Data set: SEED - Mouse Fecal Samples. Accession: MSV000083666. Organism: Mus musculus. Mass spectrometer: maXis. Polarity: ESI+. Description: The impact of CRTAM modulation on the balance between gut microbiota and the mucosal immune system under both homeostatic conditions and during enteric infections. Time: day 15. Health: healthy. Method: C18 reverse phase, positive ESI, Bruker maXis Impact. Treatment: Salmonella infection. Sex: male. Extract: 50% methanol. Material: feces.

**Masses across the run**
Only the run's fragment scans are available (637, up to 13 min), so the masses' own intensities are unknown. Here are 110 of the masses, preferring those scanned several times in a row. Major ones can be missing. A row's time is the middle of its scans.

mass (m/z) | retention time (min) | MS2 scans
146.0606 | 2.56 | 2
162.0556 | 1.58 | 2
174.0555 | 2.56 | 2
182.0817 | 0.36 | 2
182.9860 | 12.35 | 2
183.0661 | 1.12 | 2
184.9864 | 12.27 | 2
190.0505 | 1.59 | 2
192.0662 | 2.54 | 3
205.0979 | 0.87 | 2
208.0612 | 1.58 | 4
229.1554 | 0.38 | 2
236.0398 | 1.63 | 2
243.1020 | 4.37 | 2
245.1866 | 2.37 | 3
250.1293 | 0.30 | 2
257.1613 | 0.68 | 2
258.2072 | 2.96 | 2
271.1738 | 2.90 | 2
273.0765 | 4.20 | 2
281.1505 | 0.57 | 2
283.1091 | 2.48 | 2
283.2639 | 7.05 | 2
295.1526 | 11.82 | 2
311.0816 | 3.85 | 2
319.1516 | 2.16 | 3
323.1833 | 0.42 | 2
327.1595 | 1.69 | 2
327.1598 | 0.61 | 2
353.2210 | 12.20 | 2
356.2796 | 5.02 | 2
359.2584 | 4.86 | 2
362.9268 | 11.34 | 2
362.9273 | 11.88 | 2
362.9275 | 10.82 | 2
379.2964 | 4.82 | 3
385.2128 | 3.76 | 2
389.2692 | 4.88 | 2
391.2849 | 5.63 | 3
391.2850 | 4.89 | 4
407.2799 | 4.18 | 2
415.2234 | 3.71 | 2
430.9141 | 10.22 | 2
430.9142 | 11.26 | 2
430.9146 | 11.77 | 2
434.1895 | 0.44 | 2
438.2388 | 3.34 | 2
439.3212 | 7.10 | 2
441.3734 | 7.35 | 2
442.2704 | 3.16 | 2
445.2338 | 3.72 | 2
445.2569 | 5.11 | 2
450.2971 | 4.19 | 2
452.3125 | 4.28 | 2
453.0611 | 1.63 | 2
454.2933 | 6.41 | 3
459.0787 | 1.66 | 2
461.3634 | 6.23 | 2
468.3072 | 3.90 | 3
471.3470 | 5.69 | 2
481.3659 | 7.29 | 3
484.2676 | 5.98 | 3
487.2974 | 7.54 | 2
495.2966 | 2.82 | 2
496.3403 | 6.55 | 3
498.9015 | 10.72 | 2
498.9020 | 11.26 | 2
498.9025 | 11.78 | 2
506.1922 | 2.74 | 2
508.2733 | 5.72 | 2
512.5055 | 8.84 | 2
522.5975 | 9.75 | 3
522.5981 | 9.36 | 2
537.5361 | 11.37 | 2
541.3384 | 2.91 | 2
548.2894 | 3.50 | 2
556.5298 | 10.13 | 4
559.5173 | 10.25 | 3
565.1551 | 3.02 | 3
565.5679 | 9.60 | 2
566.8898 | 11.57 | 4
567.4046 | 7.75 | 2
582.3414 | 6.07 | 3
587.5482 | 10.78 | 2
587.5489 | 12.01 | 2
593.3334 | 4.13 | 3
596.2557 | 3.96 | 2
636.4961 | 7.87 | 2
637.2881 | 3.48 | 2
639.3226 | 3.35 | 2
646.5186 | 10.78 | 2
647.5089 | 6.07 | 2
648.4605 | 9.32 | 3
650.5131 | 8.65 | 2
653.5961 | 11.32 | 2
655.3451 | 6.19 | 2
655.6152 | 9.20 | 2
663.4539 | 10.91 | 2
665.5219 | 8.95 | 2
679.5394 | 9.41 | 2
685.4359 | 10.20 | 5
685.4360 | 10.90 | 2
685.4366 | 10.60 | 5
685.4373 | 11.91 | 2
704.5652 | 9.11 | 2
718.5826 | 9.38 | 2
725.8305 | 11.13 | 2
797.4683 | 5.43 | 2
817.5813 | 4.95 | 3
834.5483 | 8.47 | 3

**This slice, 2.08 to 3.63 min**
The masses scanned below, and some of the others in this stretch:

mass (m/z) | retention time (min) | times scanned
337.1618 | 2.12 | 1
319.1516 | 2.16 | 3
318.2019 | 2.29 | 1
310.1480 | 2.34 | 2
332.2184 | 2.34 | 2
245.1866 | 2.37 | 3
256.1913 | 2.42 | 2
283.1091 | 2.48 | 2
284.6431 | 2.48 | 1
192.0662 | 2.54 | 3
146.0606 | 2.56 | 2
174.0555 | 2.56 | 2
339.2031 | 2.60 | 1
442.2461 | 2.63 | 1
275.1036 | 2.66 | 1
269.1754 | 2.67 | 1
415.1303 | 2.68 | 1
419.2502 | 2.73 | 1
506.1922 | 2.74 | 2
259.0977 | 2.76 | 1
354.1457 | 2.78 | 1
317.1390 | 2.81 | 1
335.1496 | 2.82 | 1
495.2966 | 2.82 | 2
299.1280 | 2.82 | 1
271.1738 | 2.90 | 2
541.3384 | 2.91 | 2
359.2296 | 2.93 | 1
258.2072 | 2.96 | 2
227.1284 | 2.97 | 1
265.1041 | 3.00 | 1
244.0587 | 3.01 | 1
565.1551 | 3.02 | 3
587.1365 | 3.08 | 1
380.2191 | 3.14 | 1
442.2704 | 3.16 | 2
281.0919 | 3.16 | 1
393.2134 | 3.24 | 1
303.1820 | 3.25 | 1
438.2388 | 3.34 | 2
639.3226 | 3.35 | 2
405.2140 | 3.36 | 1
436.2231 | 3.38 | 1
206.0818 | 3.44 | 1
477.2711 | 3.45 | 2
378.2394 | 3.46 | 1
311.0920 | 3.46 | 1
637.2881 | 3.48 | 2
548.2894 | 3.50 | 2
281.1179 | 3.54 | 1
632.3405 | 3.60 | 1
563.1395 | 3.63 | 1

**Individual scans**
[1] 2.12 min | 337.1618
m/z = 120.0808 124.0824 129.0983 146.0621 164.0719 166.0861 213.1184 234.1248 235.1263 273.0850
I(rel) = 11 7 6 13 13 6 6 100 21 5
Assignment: Ion formula probably C14H21N6O4+. This ion alone may not settle the call. Confidence 0.67.
Peak formulas, by exact mass:
234.1248 C12H16N3O2+
166.0861 C9H12NO2+
164.0719 C9H10NO2+
120.0808 C8H10N+

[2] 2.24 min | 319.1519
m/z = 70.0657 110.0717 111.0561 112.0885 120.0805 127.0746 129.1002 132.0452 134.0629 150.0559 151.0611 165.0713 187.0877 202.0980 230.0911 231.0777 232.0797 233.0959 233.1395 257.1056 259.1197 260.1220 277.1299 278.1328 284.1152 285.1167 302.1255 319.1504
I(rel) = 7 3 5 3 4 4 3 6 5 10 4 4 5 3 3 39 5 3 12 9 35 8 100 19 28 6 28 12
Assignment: Ion formula probably C14H19N6O3+. Confidence 0.77.
Peak formulas, by exact mass:
319.1504 C14H19N6O3+ precursor
302.1255 C14H16N5O3+ loss of NH3
284.1152 C14H14N5O2+ loss of H2O + NH3
277.1299 C13H17N4O3+ loss of CH2N2
259.1197 C13H15N4O2+ loss of CH4N2O
257.1056 C13H13N4O2+ loss of CH6N2O
233.1395 C12H17N4O+ loss of C2H2N2O2
231.0777 C12H11N2O3+ loss of C2H8N4
187.0877 C11H11N2O+
150.0559 C8H8NO2+
132.0452 C8H6NO+
120.0805 C8H10N+
111.0561 C5H7N2O+
70.0657 C4H8N+

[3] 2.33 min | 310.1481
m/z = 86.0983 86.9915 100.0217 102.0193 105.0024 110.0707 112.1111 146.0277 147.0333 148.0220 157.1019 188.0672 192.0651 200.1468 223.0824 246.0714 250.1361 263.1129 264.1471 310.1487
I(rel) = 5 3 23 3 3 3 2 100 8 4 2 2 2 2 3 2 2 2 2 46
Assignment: Tentative formulas, best first: C16H24NO3S+ 0.65. Top candidate: [M+H]+ of C16H23NO3S. Under C16H24NO3S+: fragment formulas: 146.0277 C5H8NO2S+, 100.0217 C4H6NS+. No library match.

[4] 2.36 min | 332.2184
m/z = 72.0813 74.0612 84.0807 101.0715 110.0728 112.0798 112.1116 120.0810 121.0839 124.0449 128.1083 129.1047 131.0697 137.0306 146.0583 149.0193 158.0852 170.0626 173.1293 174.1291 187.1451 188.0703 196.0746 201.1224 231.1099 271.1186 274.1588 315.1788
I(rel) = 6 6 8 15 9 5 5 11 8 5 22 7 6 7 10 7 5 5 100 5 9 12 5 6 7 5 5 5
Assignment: C15H30N3O5+; most likely C15H29N3O5 as [M+H]+. No structure assigned. Confidence 0.94.
Peak formulas, by exact mass:
187.1451 C9H19N2O2+
174.1291 C12H16N+
173.1293 C8H17N2O2+
149.0193 C3H5N2O5+
128.1083 C7H14NO+
120.0810 C8H10N+
112.1116 C7H14N+
101.0715 C4H9N2O+
84.0807 C5H10N+
74.0612 C3H8NO+
72.0813 C4H10N+
Ranked candidates for C15H29N3O5 [M+H]+:
Thr-Val-Ile, CCC(C)C(NC(=O)C(NC(=O)C(N)C(C)O)C(C)C)C(=O)O, p=19%
Thr-Val-Leu, CC(C)CC(NC(=O)C(NC(=O)C(N)C(C)O)C(C)C)C(=O)O, p=17%
other, p=64%

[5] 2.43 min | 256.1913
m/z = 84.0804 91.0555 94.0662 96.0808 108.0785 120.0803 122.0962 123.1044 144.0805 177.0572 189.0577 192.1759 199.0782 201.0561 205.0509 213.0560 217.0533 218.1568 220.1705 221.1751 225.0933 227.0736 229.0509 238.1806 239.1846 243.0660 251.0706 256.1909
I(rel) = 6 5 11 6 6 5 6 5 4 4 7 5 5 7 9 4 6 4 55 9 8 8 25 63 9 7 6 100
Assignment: C14H26NO3+; most likely C14H25NO3 as [M+H]+. No structure assigned. Confidence 0.85.
Peak formulas, by exact mass:
256.1909 C14H26NO3+ precursor
238.1806 C14H24NO2+ loss of H2O
220.1705 C14H22NO+ loss of 2 H2O
192.1759 C13H22N+ loss of CH2O2 + H2O
122.0962 C8H12N+
120.0803 C8H10N+
96.0808 C6H10N+
94.0662 C6H8N+
91.0555 C7H7+
84.0804 C5H10N+

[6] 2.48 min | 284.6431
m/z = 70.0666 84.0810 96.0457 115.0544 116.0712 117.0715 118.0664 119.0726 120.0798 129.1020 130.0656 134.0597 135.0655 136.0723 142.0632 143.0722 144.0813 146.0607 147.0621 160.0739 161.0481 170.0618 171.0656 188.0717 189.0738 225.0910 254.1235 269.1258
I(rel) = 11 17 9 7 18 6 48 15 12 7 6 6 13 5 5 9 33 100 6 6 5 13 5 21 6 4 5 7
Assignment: Small ions: 84.0810 C5H10N+. Formula: undetermined. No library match.

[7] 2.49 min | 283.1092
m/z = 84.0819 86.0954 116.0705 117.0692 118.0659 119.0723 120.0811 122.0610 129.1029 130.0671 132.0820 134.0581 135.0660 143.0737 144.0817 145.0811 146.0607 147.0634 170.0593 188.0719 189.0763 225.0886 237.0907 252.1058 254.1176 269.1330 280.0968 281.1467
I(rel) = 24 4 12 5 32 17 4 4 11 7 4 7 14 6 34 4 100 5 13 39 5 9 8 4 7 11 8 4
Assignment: Small ions: 144.0817 C10H10N+, 118.0659 C8H8N+, 116.0705 C5H10NO2+, 84.0819 C5H10N+. Formula: undetermined. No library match.

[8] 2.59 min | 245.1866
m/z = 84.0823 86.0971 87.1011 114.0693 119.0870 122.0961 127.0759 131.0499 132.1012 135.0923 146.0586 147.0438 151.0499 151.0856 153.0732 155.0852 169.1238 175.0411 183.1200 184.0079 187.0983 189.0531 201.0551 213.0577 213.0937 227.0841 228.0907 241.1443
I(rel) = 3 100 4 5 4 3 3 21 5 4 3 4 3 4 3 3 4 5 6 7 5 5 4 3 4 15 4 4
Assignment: [M+H]+ of C12H24N2O3; a weak lead is Leucylleucine, CC(C)CC(N)C(=O)NC(CC(C)C)C(=O)O or something close to it. Confidence 0.56. Likely class: Carboxylic acids and derivatives.
Peak formulas, by exact mass:
131.0499 C9H7O+
86.0971 C5H12N+
Ranked candidates for C12H24N2O3 [M+H]+:
Leucylleucine, CC(C)CC(N)C(=O)NC(CC(C)C)C(=O)O, p=23%
H-Leu-Ile-OH, CCC(C)C(NC(=O)C(N)CC(C)C)C(=O)O, p=7%
2-[[(2S)-2-amino-4-methylpentanoyl]amino]hexanoic acid, CCCCC(NC(=O)C(N)CC(C)C)C(=O)O, p=5%
H-Ile-Leu-OH, CCC(C)C(N)C(=O)NC(CC(C)C)C(=O)O, p=3%
other, p=62%

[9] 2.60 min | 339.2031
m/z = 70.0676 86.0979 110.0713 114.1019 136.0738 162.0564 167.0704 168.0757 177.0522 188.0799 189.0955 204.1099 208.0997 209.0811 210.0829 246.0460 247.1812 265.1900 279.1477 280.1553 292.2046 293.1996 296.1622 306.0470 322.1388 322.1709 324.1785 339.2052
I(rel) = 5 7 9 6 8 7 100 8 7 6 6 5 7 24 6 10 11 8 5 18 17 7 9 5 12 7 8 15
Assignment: C16H27N4O4+; most likely C16H26N4O4 as [M+H]+. No structure assigned. Confidence 0.75.
Peak formulas, by exact mass:
339.2052 C16H27N4O4+ precursor
296.1622 C14H22N3O4+ loss of C2H5N
293.1996 C15H25N4O2+ loss of CH2O2
280.1553 C15H22NO4+ loss of CH5N3
247.1812 C15H23N2O+ loss of CH4N2O3
209.0811 C11H13O4+
167.0704 C9H11O3+
162.0564 C9H8NO2+
110.0713 C5H8N3+

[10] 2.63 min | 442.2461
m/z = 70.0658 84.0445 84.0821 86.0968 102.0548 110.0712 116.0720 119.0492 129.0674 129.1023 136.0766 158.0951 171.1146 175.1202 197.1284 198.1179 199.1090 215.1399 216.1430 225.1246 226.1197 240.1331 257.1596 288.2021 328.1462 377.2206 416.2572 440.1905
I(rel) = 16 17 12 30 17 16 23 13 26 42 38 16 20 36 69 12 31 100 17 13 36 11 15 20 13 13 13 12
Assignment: Small ions: 136.0766 C8H10NO+, 116.0720 C5H10NO2+, 110.0712 C5H8N3+, 102.0548 C4H8NO2+, 86.0968 C5H12N+, 84.0821 C5H10N+, 84.0445 C4H6NO+, 70.0658 C4H8N+. Formula: undetermined. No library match.

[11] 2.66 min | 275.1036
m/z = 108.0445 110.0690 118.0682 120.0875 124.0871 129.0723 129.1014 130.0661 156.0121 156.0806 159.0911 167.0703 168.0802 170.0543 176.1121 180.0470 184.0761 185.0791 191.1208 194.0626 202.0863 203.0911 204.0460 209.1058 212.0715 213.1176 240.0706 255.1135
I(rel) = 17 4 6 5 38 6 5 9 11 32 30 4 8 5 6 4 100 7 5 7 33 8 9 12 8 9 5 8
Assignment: Small ions: 130.0661 C9H8N+, 124.0871 C6H10N3+. Formula: undetermined. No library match.

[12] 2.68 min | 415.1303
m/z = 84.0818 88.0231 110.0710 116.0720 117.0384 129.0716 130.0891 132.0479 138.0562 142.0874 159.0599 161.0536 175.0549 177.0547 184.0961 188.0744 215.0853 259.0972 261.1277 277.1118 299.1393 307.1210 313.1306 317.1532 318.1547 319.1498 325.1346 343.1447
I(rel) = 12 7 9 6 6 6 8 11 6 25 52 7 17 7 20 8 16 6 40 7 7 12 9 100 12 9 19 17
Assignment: [M+H]+ of C14H27N2O8PS; best candidate, uncertain: CCC(=O)SCCNC(=O)CCNC(=O)C(O)C(C)(C)COP(=O)(O)O. Confidence 0.70.
Peak formulas, by exact mass:
317.1532 C14H25N2O4S+ loss of H3PO4
313.1306 C14H22N2O4P+
299.1393 C10H24N2O6P+
277.1118 C12H21O5S+
188.0744 C8H14NO2S+
177.0547 C10H9O3+
159.0599 C6H11N2OS+
142.0874 C7H12NO2+
138.0562 C7H8NO2+
132.0479 C5H10NOS+
117.0384 C5H9OS+
116.0720 C5H10NO2+
84.0818 C5H10N+
Ranked candidates for C14H27N2O8PS [M+H]+:
CCC(=O)SCCNC(=O)CCNC(=O)C(O)C(C)(C)COP(=O)(O)O, p=70%
other, p=30%

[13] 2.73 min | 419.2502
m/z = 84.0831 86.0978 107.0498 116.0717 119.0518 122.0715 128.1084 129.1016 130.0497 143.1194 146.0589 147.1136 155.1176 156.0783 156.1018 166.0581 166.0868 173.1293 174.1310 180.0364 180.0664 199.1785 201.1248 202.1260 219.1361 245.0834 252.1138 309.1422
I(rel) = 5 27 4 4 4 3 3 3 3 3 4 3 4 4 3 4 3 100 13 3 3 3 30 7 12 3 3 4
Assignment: C18H35N4O7+; most likely C18H34N4O7 as [M+H]+. No structure assigned. Confidence 0.85.
Peak formulas, by exact mass:
219.1361 C9H19N2O4+
201.1248 C9H17N2O3+
173.1293 C8H17N2O2+
156.0783 C6H10N3O2+
155.1176 C8H15N2O+
107.0498 C7H7O+
86.0978 C5H12N+

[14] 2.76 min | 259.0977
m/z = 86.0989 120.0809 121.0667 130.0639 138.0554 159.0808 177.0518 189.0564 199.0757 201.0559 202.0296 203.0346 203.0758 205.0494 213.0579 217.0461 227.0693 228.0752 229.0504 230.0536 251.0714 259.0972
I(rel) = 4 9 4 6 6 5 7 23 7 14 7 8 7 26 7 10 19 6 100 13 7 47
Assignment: Tentative formulas, best first: C15H15O4+ 0.83. Top candidate: [M+H]+ of C15H14O4. Under C15H15O4+: peaks explained: 229.0504 C13H9O4+, 205.0494 C11H9O4+, 203.0346 C11H7O4+, 201.0559 C12H9O3+, 199.0757 C13H11O2+, 189.0564 C11H9O3+, 159.0808 C11H11O+. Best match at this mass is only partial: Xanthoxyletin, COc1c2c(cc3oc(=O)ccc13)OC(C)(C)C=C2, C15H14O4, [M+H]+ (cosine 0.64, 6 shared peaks).

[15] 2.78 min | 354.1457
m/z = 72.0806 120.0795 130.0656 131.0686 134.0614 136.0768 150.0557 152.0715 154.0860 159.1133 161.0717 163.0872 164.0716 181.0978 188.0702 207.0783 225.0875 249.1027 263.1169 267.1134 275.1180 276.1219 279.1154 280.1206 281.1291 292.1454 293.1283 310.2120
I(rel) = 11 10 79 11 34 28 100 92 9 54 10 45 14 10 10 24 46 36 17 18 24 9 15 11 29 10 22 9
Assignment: C19H20N3O4+; most likely C19H19N3O4 as [M+H]+. No structure assigned. Confidence 0.85.
Peak formulas, by exact mass:
293.1283 C18H17N2O2+ loss of CH3NO2
292.1454 C18H18N3O+ loss of CH2O3
281.1291 C17H17N2O2+ loss of C2H3NO2
280.1206 C17H16N2O2+•
279.1154 C17H15N2O2+ loss of C2H5NO2
275.1180 C18H15N2O+ loss of CH5NO3
267.1134 C16H15N2O2+ loss of C3H5NO2
263.1169 C14H17NO4+•
249.1027 C16H13N2O+
225.0875 C10H13N2O4+
207.0783 C10H11N2O3+
188.0702 C11H10NO2+
181.0978 C9H13N2O2+
164.0716 C9H10NO2+
163.0872 C9H11N2O+
161.0717 C9H9N2O+
154.0860 C8H12NO2+
152.0715 C8H10NO2+
150.0557 C8H8NO2+
136.0768 C8H10NO+
134.0614 C8H8NO+
130.0656 C9H8N+
72.0806 C4H10N+
Ranked candidates for C19H19N3O4 [M+H]+:
Cc1ncc(CO)c(C2NC(C(=O)O)Cc3c2[nH]c2ccccc32)c1O, p=46%
Cc1ncc(CO)c(C=NC(Cc2c[nH]c3ccccc23)C(=O)O)c1O, p=9%
O=C(O)C1=CC(=CC=NC(Cc2c[nH]c3ccccc23)C(=O)O)CCN1, p=3%
other, p=42%

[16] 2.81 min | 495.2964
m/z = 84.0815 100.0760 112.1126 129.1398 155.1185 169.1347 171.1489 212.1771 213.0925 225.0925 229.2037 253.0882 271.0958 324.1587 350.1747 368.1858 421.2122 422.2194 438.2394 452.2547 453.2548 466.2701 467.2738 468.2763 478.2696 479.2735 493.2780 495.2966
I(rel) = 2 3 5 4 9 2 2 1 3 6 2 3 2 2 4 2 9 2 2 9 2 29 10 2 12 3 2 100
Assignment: C28H39N4O4+; most likely C28H38N4O4 as [M+H]+. No structure assigned. Confidence 0.77. Likely class: Macrolactams.
Peak formulas, by exact mass:
495.2966 C28H39N4O4+ precursor
478.2696 C28H36N3O4+ loss of NH3
466.2701 C27H36N3O4+ loss of CH3N
452.2547 C26H34N3O4+ loss of C2H5N
438.2394 C25H32N3O4+ loss of C3H7N
421.2122 C25H29N2O4+ loss of C3H10N2
253.0882 C16H13O3+
229.2037 C11H25N4O+
225.0925 C15H13O2+
213.0925 C14H13O2+
212.1771 C11H22N3O+
171.1489 C9H19N2O+
169.1347 C9H17N2O+
155.1185 C8H15N2O+
129.1398 C7H17N2+
112.1126 C7H14N+
100.0760 C5H10NO+
84.0815 C5H10N+
Ranked candidates for C28H38N4O4 [M+H]+:
O=C1CC2NCCCNCCCCN(CCCN1)C(=O)CCc1ccc(O)c(c1)Oc1ccc2cc1 (in silico), p=17%
other, p=83%

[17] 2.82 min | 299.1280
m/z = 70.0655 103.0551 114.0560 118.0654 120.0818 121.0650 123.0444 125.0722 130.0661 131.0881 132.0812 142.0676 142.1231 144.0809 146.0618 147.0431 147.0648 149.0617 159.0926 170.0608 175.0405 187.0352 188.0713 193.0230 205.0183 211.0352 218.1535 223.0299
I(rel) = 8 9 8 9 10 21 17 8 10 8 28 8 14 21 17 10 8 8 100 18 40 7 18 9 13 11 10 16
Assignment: Composition C18H19O4+; not identified further. This ion alone may not settle the call. Much of the strong signal is not assigned to this ion.

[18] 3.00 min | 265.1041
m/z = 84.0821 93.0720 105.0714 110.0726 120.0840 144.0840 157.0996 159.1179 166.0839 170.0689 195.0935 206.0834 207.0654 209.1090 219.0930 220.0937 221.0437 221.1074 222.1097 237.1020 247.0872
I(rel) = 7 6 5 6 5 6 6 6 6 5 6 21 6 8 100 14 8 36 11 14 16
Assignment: Formula: undetermined. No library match.

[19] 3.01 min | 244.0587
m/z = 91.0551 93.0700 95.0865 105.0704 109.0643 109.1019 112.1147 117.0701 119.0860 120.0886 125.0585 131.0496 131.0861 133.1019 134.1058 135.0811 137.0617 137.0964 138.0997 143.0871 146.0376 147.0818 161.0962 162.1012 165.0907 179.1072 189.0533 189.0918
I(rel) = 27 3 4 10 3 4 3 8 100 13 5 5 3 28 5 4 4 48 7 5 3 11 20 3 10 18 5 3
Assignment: C11H11NNaO4+; most likely C11H11NO4 as [M+Na]+. No structure assigned. This ion alone may not settle the call. Confidence 0.89.
Peak formulas, by exact mass:
189.0533 C9H10NaO3+ loss of C2HNO
147.0818 C10H11O+ loss of CNNaO3
135.0811 C9H11O+
131.0496 C9H7O+
119.0860 C9H11+
117.0701 C9H9+
105.0704 C8H9+
91.0551 C7H7+

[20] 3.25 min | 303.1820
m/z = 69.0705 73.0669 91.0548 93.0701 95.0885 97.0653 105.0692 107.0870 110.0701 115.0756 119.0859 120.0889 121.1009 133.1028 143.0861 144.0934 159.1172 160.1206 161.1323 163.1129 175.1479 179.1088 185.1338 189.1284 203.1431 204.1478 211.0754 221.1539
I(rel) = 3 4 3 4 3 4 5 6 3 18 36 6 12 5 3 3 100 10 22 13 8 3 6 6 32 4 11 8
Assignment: Ion formula probably C15H27O6+. Confidence 0.75.
Peak formulas, by exact mass:
221.1539 C14H21O2+
203.1431 C14H19O+
189.1284 C13H17O+
185.1338 C14H17+
175.1479 C13H19+
163.1129 C11H15O+
161.1323 C12H17+
159.1172 C12H15+
133.1028 C10H13+
121.1009 C9H13+
119.0859 C9H11+
115.0756 C6H11O2+
107.0870 C8H11+

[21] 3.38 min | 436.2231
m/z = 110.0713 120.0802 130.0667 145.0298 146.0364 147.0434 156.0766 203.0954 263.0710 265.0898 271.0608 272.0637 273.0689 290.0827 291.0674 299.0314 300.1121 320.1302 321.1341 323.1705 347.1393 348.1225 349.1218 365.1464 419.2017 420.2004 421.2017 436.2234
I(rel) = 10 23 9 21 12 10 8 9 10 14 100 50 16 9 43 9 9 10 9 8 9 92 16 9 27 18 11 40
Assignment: Ion formula probably C25H30N3O4+. Confidence 0.55.
Peak formulas, by exact mass:
436.2234 C25H30N3O4+ precursor
421.2017 C24H27N3O4+•
349.1218 C20H17N2O4+ loss of C5H13N
348.1225 C21H18NO4+ loss of C4H12N2
347.1393 C21H19N2O3+ loss of C4H11NO
320.1302 C20H18NO3+
291.0674 C18H11O4+
290.0827 C18H12NO3+
271.0608 C13H9N3O4+•
263.0710 C17H11O3+
156.0766 C6H10N3O2+
146.0364 C7H4N3O+
145.0298 C9H5O2+
130.0667 C9H8N+
120.0802 C8H10N+
110.0713 C5H8N3+

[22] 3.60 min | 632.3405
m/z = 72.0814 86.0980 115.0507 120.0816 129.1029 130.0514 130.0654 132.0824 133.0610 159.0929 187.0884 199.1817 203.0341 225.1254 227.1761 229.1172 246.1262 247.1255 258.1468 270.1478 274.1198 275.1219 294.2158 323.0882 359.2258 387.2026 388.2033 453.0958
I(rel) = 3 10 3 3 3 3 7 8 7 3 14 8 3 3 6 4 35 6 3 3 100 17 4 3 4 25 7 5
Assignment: [M+H]+ of C30H45N7O8; a weak lead is CCC(C)C(NC(=O)C(CC(C)C)NC(=O)C(Cc1c[nH]c2ccccc12)NC(=O)C(N)CO)C(=O)NC(CC(N)=O)C(=O)O or something close to it. Confidence 0.52.
Peak formulas, by exact mass:
294.2158 C11H28N5O4+
274.1198 C14H16N3O3+
247.1255 C17H15N2+
227.1761 C12H23N2O2+
199.1817 C11H23N2O+
187.0884 C11H11N2O+
133.0610 C4H9N2O3+
130.0654 C9H8N+
Ranked candidates for C30H45N7O8 [M+H]+:
CCC(C)C(NC(=O)C(CC(C)C)NC(=O)C(Cc1c[nH]c2ccccc12)NC(=O)C(N)CO)C(=O)NC(CC(N)=O)C(=O)O, p=13%
CC(C)CC(NC(=O)C(CC(C)C)NC(=O)C(Cc1c[nH]c2ccccc12)NC(=O)C(N)CO)C(=O)NC(CC(N)=O)C(=O)O (in silico), p=4%
other, p=83%

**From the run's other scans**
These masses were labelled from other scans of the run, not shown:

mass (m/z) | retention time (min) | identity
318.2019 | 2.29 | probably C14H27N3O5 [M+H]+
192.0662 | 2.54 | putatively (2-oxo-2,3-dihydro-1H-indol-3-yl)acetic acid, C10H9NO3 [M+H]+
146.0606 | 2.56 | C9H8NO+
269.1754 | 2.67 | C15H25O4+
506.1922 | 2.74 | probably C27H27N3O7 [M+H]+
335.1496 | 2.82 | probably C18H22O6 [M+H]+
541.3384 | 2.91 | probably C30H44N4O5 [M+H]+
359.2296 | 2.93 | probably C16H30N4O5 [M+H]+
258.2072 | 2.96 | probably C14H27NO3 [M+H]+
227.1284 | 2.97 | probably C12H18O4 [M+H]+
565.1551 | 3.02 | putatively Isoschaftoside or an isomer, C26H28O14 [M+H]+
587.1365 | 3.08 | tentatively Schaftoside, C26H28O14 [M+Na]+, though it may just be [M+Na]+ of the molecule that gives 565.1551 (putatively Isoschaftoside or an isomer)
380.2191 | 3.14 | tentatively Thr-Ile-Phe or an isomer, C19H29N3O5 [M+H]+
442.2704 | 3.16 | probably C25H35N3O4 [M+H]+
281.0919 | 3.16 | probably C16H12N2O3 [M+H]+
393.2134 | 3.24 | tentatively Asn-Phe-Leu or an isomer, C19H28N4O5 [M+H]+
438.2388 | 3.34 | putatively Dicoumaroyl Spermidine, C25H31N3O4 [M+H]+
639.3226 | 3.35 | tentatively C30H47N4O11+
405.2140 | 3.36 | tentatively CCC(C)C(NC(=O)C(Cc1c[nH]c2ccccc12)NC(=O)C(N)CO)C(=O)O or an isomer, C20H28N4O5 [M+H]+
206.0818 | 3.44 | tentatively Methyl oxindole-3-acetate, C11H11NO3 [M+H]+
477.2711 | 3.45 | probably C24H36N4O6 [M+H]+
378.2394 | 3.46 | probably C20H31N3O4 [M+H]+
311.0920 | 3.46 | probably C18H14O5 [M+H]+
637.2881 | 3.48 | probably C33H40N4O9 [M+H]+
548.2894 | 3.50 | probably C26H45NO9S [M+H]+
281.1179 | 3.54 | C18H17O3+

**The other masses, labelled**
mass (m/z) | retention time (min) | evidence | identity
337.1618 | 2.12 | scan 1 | tentatively C14H21N6O4+
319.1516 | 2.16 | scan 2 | tentatively C14H19N6O3+
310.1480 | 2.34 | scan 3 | no label
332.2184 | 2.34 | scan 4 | probably C15H29N3O5 [M+H]+
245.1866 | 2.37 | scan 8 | tentatively Leucylleucine or an isomer, C12H24N2O3 [M+H]+
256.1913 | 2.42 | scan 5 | probably C14H25NO3 [M+H]+
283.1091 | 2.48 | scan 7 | no label
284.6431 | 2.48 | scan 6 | no label
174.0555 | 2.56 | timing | probably [M+H-H2O]+ of the molecule that gives 192.0662 (putatively (2-oxo-2,3-dihydro-1H-indol-3-yl)acetic acid)
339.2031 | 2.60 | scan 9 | probably C16H26N4O4 [M+H]+
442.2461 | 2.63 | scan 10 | no label
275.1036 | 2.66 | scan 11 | no label
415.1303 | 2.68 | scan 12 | tentatively CCC(=O)SCCNC(=O)CCNC(=O)C(O)C(C)(C)COP(=O)(O)O, C14H27N2O8PS [M+H]+
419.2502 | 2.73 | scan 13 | probably C18H34N4O7 [M+H]+
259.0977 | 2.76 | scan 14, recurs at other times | no label (perhaps background, or a peak's tail)
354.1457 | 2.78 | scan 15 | probably C19H19N3O4 [M+H]+
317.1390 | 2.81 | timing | probably [M+H-H2O]+ of the molecule that gives 335.1496 (C18H22O6)
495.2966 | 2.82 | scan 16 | probably C28H38N4O4 [M+H]+
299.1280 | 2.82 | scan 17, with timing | probably [M+H-2H2O]+ of the molecule that gives 335.1496 (C18H22O6)
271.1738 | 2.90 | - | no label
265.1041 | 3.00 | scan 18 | no label
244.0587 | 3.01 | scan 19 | probably C11H11NO4 [M+Na]+
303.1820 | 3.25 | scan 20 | tentatively C15H27O6+
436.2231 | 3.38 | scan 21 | tentatively C25H30N3O4+
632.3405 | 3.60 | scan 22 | tentatively CCC(C)C(NC(=O)C(CC(C)C)NC(=O)C(Cc1c[nH]c2ccccc12)NC(=O)C(N)CO)C(=O)NC(CC(N)=O)C(=O)O or an isomer, C30H45N7O8 [M+H]+
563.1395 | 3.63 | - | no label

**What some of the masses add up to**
- At 2.54 min, 2 masses probably come from one molecule, putatively (2-oxo-2,3-dihydro-1H-indol-3-yl)acetic acid (C10H9NO3): 192.0662 [M+H]+ and 174.0555 [M+H-H2O]+.
- At 2.82 min, 3 masses probably come from one molecule, C18H22O6: 335.1496 [M+H]+, 317.1390 [M+H-H2O]+ and 299.1280 [M+H-2H2O]+.